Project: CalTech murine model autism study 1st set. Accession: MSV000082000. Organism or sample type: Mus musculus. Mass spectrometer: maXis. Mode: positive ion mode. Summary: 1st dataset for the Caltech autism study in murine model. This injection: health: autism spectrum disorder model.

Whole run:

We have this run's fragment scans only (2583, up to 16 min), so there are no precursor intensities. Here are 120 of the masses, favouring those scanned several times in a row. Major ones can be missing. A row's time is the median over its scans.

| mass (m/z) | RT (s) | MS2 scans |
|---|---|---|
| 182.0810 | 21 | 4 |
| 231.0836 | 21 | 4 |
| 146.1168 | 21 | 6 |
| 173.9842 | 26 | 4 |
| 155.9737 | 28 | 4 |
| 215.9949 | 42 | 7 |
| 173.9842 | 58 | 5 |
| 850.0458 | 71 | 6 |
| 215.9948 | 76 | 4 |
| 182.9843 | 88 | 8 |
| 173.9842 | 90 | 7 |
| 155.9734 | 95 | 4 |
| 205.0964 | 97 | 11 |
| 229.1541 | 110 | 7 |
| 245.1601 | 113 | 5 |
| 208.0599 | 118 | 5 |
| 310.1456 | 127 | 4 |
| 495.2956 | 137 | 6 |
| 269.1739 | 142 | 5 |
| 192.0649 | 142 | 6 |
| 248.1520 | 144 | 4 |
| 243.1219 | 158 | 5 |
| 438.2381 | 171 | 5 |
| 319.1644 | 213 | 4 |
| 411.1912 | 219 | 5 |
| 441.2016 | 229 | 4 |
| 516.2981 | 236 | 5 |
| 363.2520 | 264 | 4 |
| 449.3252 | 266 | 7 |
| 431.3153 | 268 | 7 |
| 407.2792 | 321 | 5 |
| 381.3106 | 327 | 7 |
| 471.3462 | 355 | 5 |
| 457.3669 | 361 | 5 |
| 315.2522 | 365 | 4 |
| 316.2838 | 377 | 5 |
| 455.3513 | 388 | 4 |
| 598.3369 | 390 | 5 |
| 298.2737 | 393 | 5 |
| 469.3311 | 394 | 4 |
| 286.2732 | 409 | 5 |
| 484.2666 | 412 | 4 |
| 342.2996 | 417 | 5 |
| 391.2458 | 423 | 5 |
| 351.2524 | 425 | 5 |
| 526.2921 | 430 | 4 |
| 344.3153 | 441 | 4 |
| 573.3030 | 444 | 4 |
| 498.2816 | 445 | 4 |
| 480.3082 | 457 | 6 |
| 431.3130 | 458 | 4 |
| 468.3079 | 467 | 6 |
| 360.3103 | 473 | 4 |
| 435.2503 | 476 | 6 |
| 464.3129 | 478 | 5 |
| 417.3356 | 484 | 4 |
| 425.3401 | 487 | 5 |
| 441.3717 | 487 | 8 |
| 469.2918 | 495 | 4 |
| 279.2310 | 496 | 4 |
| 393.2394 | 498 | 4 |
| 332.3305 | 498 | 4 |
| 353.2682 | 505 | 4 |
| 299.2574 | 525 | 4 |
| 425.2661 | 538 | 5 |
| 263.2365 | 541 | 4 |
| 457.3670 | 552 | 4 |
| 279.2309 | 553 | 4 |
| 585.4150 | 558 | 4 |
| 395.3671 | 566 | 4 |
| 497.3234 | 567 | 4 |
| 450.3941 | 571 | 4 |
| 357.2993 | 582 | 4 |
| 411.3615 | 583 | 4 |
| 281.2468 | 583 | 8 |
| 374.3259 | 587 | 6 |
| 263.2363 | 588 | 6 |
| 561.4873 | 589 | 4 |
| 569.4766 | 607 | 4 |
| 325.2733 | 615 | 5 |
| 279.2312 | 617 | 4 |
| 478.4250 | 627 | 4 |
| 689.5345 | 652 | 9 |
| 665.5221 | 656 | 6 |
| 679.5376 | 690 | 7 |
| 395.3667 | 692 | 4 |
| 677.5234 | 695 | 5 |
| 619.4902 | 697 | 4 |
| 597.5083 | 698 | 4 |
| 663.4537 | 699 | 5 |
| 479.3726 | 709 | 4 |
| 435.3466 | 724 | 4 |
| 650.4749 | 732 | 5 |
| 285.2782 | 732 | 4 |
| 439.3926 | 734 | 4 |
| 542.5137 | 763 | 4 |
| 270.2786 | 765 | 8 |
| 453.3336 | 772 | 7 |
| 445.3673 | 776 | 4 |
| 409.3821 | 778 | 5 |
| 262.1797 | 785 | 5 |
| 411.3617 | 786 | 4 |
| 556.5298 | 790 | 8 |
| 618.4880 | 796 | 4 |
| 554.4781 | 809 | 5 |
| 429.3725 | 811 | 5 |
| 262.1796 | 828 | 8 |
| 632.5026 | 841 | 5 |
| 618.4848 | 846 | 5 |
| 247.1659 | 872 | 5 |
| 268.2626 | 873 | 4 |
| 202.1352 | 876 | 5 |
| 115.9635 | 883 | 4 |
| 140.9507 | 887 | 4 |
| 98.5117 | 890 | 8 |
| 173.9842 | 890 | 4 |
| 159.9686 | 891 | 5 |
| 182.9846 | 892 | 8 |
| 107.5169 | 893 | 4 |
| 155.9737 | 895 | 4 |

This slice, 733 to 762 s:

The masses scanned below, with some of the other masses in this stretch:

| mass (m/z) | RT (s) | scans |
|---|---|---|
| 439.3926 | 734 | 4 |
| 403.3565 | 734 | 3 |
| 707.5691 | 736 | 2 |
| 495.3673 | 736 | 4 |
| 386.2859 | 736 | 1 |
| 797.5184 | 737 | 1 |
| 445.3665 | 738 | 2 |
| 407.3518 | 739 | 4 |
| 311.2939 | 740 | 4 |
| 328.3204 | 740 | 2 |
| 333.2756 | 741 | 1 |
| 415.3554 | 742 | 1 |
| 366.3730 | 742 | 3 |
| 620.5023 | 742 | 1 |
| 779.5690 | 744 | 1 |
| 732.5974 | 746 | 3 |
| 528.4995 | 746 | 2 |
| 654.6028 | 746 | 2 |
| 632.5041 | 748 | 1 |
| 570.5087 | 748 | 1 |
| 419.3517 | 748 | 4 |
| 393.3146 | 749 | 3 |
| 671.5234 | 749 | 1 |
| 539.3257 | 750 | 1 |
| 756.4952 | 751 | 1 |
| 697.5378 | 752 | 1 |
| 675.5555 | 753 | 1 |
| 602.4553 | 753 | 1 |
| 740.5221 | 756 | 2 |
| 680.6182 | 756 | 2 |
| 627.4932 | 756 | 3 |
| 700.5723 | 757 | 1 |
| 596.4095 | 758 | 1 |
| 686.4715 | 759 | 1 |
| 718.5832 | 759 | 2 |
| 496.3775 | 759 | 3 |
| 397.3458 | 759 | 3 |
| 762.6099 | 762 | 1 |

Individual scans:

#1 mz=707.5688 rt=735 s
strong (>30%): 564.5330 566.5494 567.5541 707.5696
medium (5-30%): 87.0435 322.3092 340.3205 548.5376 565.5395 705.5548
[M+H]+ of PE-Cer 36:0;O3, C38H79N2O7P.
Peak assignments:
  87.0435: C4H7O2+
  322.3092: C21H40NO+
  340.3205: C21H42NO2+
  548.5376: C36H70NO2+
  564.5330: C36H70NO3+
  566.5494: C36H72NO3+ (C2H8NO4P lost)
  707.5696: precursor

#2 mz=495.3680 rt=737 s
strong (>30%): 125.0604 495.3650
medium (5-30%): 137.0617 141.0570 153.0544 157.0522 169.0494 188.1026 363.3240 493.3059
Precursor loses C5H8O4 to 363.3240. By mass alone: 153.0544 C8H9O3+.

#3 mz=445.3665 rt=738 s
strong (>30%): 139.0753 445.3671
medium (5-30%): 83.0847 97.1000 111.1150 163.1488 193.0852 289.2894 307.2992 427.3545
Composition C29H49O3+; not identified further. This scan alone may not settle the call.
Peak assignments:
  83.0847: C6H11+
  97.1000: C7H13+
  139.0753: C8H11O2+
  193.0852: C11H13O3+
  307.2992: C21H39O+ (C8H10O2 lost)
  427.3545: C29H47O2+ (H2O lost)
  445.3671: precursor
Structure candidates for C29H48O3 [M+H]+, most likely first:
  CC(=CCC1=C(C)C(=O)C2(C)OC2(C)C1=O)CCCC(C)CCCC(C)CCCC(C)C 0.07
  Cc1c(C)c2c(c(C=O)c1O)CCC(C)(CCCC(C)CCCC(C)CCCC(C)C)O2 0.03
  other 0.90

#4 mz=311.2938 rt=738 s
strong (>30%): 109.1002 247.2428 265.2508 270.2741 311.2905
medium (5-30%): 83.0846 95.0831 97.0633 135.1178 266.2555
Precursor loses C2H6O to 265.2508. By mass alone: 109.1002 C8H13+.

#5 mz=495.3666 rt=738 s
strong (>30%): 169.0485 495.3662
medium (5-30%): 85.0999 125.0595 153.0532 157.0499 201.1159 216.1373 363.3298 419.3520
Ion formula probably C29H51O6+.
Peak assignments:
  85.0999: C6H13+
  125.0595: C7H9O2+
  153.0532: C8H9O3+
  169.0485: C8H9O4+
  495.3662: precursor
Structure candidates for C29H50O6 [M+H]+, most likely first:
  CCC(C(C)C)C(O)C(O)C(C)C1CCC2C3CC(=O)C4(O)CC(O)C(O)CC4(C)C3CCC12C 0.14
  28-homobrassinolide, CCC(C(C)C)C(O)C(O)C(C)C1CCC2C3COC(=O)C4CC(O)C(O)CC4(C)C3CCC12C 0.10
  CC(C(O)C(O)C(C)C(C)(C)C)C1CCC2C3COC(=O)C4CC(O)C(O)CC4(C)C3CCC12C 0.04
  other 0.72

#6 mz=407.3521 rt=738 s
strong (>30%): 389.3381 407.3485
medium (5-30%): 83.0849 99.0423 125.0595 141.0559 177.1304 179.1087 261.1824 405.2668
Composition C26H47O3+; not identified further. This scan alone may not settle the call.

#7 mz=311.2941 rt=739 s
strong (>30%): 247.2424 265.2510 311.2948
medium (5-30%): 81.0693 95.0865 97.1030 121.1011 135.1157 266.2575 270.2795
Composition C20H39O2+; not identified further. This scan alone may not settle the call.

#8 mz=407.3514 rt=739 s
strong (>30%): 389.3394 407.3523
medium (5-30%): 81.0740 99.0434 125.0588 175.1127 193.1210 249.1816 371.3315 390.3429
Composition C26H47O3+; not identified further.
Peak assignments:
  99.0434: C5H7O2+
  125.0588: C7H9O2+
  193.1210: C12H17O2+
  389.3394: C26H45O2+ (H2O lost)
  407.3523: precursor

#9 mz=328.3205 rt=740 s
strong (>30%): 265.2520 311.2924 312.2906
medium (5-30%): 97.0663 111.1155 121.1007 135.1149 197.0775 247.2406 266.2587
Probably FA 18:1 ethyl ester, C20H38O2, as [M+NH4]+.
Peak assignments:
  111.1155: C8H15+
  121.1007: C9H13+
  247.2406: C18H31+
  265.2520: C18H33O+
  311.2924: C20H39O2+ (NH3 lost)

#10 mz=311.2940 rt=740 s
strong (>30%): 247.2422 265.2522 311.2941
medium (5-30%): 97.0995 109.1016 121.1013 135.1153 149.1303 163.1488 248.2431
Elutes with scan 9, and together they fit one molecule, C20H38O2, as [M+NH4]+ there and [M+H]+ here. So this ion is probably C20H39O2+.
Peak assignments:
  109.1016: C8H13+
  121.1013: C9H13+
  135.1153: C10H15+
  265.2522: C18H33O+ (C2H6O lost)
  311.2941: precursor

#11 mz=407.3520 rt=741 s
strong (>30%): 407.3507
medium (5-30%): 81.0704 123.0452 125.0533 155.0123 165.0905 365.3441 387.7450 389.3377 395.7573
Ion formula probably C26H47O3+. This scan alone may not settle the call.

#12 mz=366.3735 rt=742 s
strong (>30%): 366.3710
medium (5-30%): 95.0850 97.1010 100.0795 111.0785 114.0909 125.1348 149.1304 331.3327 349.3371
Ion formula probably C24H48NO+. This scan alone may not settle the call.

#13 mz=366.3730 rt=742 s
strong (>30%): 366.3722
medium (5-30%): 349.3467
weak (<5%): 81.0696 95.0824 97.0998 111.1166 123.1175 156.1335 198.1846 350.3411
Ion formula probably C24H48NO+.

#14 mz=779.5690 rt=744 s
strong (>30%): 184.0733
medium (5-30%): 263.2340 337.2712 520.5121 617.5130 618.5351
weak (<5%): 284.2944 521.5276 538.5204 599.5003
Probably SM 39:6;O3, C44H79N2O7P, as [M+H]+.
Peak assignments:
  184.0733: C5H15NO4P+
  284.2944: C18H38NO+
  337.2712: C21H37O3+
  521.5276: C35H69O2+
  599.5003: C39H67O4+ (C5H13N2O3P lost)

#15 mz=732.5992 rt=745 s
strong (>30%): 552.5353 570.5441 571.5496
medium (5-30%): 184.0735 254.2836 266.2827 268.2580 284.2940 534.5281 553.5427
Likely formula C41H81NO9 ([M+H]+, ion C41H82NO9+).
Peak assignments:
  254.2836: C17H36N+
  266.2827: C18H36N+
  284.2940: C18H38NO+
  570.5441: C35H72NO4+ (C6H10O5 lost)

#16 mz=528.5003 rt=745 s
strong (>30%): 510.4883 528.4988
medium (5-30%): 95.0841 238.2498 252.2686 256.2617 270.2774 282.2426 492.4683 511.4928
Precursor loses H2O to 510.4883.

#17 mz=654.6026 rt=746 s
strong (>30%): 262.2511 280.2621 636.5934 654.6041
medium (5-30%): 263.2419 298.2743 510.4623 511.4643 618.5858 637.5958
Composition C40H80NO5+; not identified further.

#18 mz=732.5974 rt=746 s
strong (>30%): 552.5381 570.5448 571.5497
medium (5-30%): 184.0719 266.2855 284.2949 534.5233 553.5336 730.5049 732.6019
Likely formula C41H81NO9 ([M+H]+, ion C41H82NO9+).
Peak assignments:
  534.5233: C35H68NO2+ (C6H14O7 lost)
  553.5336: C39H69O+
  570.5448: C35H72NO4+ (C6H10O5 lost)
  732.6019: precursor

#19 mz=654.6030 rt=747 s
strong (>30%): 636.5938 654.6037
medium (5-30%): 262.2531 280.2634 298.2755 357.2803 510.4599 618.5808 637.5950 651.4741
Composition C40H80NO5+; not identified further.

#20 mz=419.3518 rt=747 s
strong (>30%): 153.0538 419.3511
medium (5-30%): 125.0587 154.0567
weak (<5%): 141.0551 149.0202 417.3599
By mass alone: 153.0538 C8H9O3+, 125.0587 C7H9O2+.

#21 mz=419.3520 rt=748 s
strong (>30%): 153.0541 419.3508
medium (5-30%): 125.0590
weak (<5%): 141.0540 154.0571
Likely formula C27H46O3 ([M+H]+, ion C27H47O3+).
Peak assignments:
  125.0590: C7H9O2+
  141.0540: C7H9O3+
  153.0541: C8H9O3+
  419.3508: precursor
Structure candidates for C27H46O3 [M+H]+, most likely first:
  CCCCCCCCCCCCCCCCCCCCC1=CC(=O)C=C(OC)C1=O (in silico) 0.08
  COc1c(O)cc(O)cc1CCC(C)CCCC(C)CCCC(C)CCC=C(C)C 0.04
  other 0.88

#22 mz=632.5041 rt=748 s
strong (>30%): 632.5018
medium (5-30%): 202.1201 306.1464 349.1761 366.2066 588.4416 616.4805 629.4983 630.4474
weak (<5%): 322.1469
Unassigned.

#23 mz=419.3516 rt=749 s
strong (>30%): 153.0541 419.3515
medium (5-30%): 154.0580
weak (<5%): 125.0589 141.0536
Likely formula C27H46O3 ([M+H]+, ion C27H47O3+).
Peak assignments:
  125.0589: C7H9O2+
  153.0541: C8H9O3+
  419.3515: precursor
Structure candidates for C27H46O3 [M+H]+, most likely first:
  CCCCCCCCCCCCCCCCCCCCC1=CC(=O)C=C(OC)C1=O (in silico) 0.08
  COc1c(O)cc(O)cc1CCC(C)CCCC(C)CCCC(C)CCC=C(C)C 0.04
  other 0.88

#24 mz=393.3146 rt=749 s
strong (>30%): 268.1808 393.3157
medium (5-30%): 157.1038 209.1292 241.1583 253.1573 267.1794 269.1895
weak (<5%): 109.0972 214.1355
Ion formula probably C28H41O+.
Peak assignments:
  241.1583: C17H21O+ (C11H20 lost)
  253.1573: C18H21O+ (C10H20 lost)
  268.1808: C19H24O+•
  269.1895: C19H25O+ (C9H16 lost)
  393.3157: precursor

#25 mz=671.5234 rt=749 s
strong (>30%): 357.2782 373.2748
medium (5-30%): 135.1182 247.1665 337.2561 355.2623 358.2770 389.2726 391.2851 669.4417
Composition C42H71O6+; not identified further.

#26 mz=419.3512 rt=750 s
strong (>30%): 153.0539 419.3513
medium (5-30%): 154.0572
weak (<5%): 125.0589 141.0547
Likely formula C27H46O3 ([M+H]+, ion C27H47O3+).
Peak assignments:
  153.0539: C8H9O3+
  419.3513: precursor
Structure candidates for C27H46O3 [M+H]+, most likely first:
  CCCCCCCCCCCCCCCCCCCCC1=CC(=O)C=C(OC)C1=O (in silico) 0.08
  COc1c(O)cc(O)cc1CCC(C)CCCC(C)CCCC(C)CCC=C(C)C 0.04
  other 0.88

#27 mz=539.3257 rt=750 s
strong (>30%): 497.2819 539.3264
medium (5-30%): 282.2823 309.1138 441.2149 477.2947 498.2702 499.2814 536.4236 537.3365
Unknown.

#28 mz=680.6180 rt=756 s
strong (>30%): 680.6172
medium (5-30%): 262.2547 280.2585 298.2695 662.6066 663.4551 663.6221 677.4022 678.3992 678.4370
Likely formula C42H81NO5 ([M+H]+, ion C42H82NO5+).

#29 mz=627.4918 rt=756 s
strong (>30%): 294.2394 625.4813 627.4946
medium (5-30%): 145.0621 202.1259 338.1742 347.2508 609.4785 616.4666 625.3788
Ion formula probably C35H67N2O7+. This scan alone may not settle the call.

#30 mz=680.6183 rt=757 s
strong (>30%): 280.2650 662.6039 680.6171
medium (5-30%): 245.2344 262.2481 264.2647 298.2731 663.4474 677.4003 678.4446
Probably Cer 42:2;O4, C42H81NO5, as [M+H]+.

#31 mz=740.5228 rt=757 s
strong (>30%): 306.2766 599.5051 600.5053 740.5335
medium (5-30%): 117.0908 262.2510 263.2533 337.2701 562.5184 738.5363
Ion formula probably C41H75NO8P+.

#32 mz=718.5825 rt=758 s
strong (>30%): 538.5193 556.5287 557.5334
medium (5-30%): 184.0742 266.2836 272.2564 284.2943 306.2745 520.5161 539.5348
[M+H]+ of HexCer 34:0;O3, C40H79NO9.
Peak assignments:
  266.2836: C18H36N+
  272.2564: C16H34NO2+
  284.2943: C18H38NO+
  556.5287: C34H70NO4+ (C6H10O5 lost)

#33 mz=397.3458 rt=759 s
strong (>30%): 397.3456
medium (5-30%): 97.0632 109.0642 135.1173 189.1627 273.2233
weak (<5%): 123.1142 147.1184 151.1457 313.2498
Ion formula probably C28H45O+.

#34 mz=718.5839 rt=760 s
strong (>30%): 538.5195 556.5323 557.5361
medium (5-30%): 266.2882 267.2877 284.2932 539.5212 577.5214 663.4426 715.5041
Composition C40H80NO9+; not identified further. This scan alone may not settle the call.

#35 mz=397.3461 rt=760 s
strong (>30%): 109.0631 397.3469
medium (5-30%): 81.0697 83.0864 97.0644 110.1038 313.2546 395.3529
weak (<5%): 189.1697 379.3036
Ion formula probably C28H45O+. This scan alone may not settle the call.

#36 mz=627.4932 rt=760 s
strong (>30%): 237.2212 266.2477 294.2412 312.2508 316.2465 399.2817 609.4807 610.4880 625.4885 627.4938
Likely formula C35H66N2O7 ([M+H]+, ion C35H67N2O7+).
Peak assignments:
  237.2212: C16H29O+
  266.2477: C17H32NO+
  294.2412: C18H32NO2+
  316.2465: C17H34NO4+
  609.4807: C35H65N2O6+ (H2O lost)
  610.4880: C35H66N2O6+•
Structure candidates for C35H66N2O7 [M+H]+, most likely first:
  NAGlySer 14:0/16:0, CCCCCCCCCCCCCC(=O)OC(CCCCCCCC)CCCCCCC(=O)NCC(=O)NC(CO)C(=O)O 0.08
  CCCCCCCCCCCCCC(=O)OC(CCCCCCCCCCCCC)CC(=O)NCC(=O)NC(CO)C(=O)O (in silico) 0.04
  CC(C)CCCCCCCCCCC(=O)OC(CCCCCCCCCCC(C)C)CC(=O)NCC(=O)NC(CO)C(=O)O (in silico) 0.04
  other 0.84

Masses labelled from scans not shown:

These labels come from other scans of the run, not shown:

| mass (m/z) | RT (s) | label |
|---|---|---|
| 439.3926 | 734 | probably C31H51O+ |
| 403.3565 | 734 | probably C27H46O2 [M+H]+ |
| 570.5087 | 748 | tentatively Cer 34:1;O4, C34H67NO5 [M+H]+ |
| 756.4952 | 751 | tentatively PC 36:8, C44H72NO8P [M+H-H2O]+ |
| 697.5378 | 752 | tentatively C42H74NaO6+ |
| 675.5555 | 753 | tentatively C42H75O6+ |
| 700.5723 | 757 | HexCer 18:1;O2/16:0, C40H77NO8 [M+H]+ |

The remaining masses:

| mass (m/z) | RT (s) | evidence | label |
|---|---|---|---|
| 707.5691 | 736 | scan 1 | PE-Cer 36:0;O3, C38H79N2O7P [M+H]+ |
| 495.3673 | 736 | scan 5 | tentatively C29H51O6+ |
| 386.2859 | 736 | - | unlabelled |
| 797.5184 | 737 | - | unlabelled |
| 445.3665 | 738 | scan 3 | probably C29H49O3+ |
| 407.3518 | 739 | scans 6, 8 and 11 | probably C26H47O3+ |
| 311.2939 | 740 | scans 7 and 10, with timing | probably [M+H]+ of the molecule that gives 328.3204 (likely FA 18:1 ethyl ester) |
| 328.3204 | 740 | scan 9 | likely FA 18:1 ethyl ester, C20H38O2 [M+NH4]+ |
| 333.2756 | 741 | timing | probably [M+Na]+ of the molecule that gives 328.3204 (likely FA 18:1 ethyl ester) |
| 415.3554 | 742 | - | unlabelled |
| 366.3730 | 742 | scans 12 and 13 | tentatively C24H48NO+ |
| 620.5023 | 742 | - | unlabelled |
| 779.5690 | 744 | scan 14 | likely SM 39:6;O3, C44H79N2O7P [M+H]+ |
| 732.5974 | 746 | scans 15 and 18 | probably C41H81NO9 [M+H]+ |
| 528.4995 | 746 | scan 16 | unlabelled |
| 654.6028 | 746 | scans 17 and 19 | probably C40H80NO5+ |
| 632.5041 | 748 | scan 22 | unlabelled |
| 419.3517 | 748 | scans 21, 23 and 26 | probably C27H46O3 [M+H]+ |
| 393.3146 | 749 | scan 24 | tentatively C28H41O+ |
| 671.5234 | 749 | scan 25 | probably C42H71O6+ |
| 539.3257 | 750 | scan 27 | unlabelled |
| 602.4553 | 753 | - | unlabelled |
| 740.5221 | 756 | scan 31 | tentatively C41H75NO8P+ |
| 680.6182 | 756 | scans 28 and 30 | likely Cer 42:2;O4, C42H81NO5 [M+H]+ |
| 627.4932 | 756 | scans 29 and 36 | probably C35H66N2O7 [M+H]+ |
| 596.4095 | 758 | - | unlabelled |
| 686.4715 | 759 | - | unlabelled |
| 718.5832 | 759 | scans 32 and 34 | HexCer 34:0;O3, C40H79NO9 [M+H]+ |
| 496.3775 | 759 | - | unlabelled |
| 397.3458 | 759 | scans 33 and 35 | tentatively C28H45O+ |
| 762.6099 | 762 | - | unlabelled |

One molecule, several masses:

- At 740 s, 3 masses probably come from one molecule, likely FA 18:1 ethyl ester (C20H38O2): 328.3204 [M+NH4]+, 311.2939 [M+H]+ and 333.2756 [M+Na]+.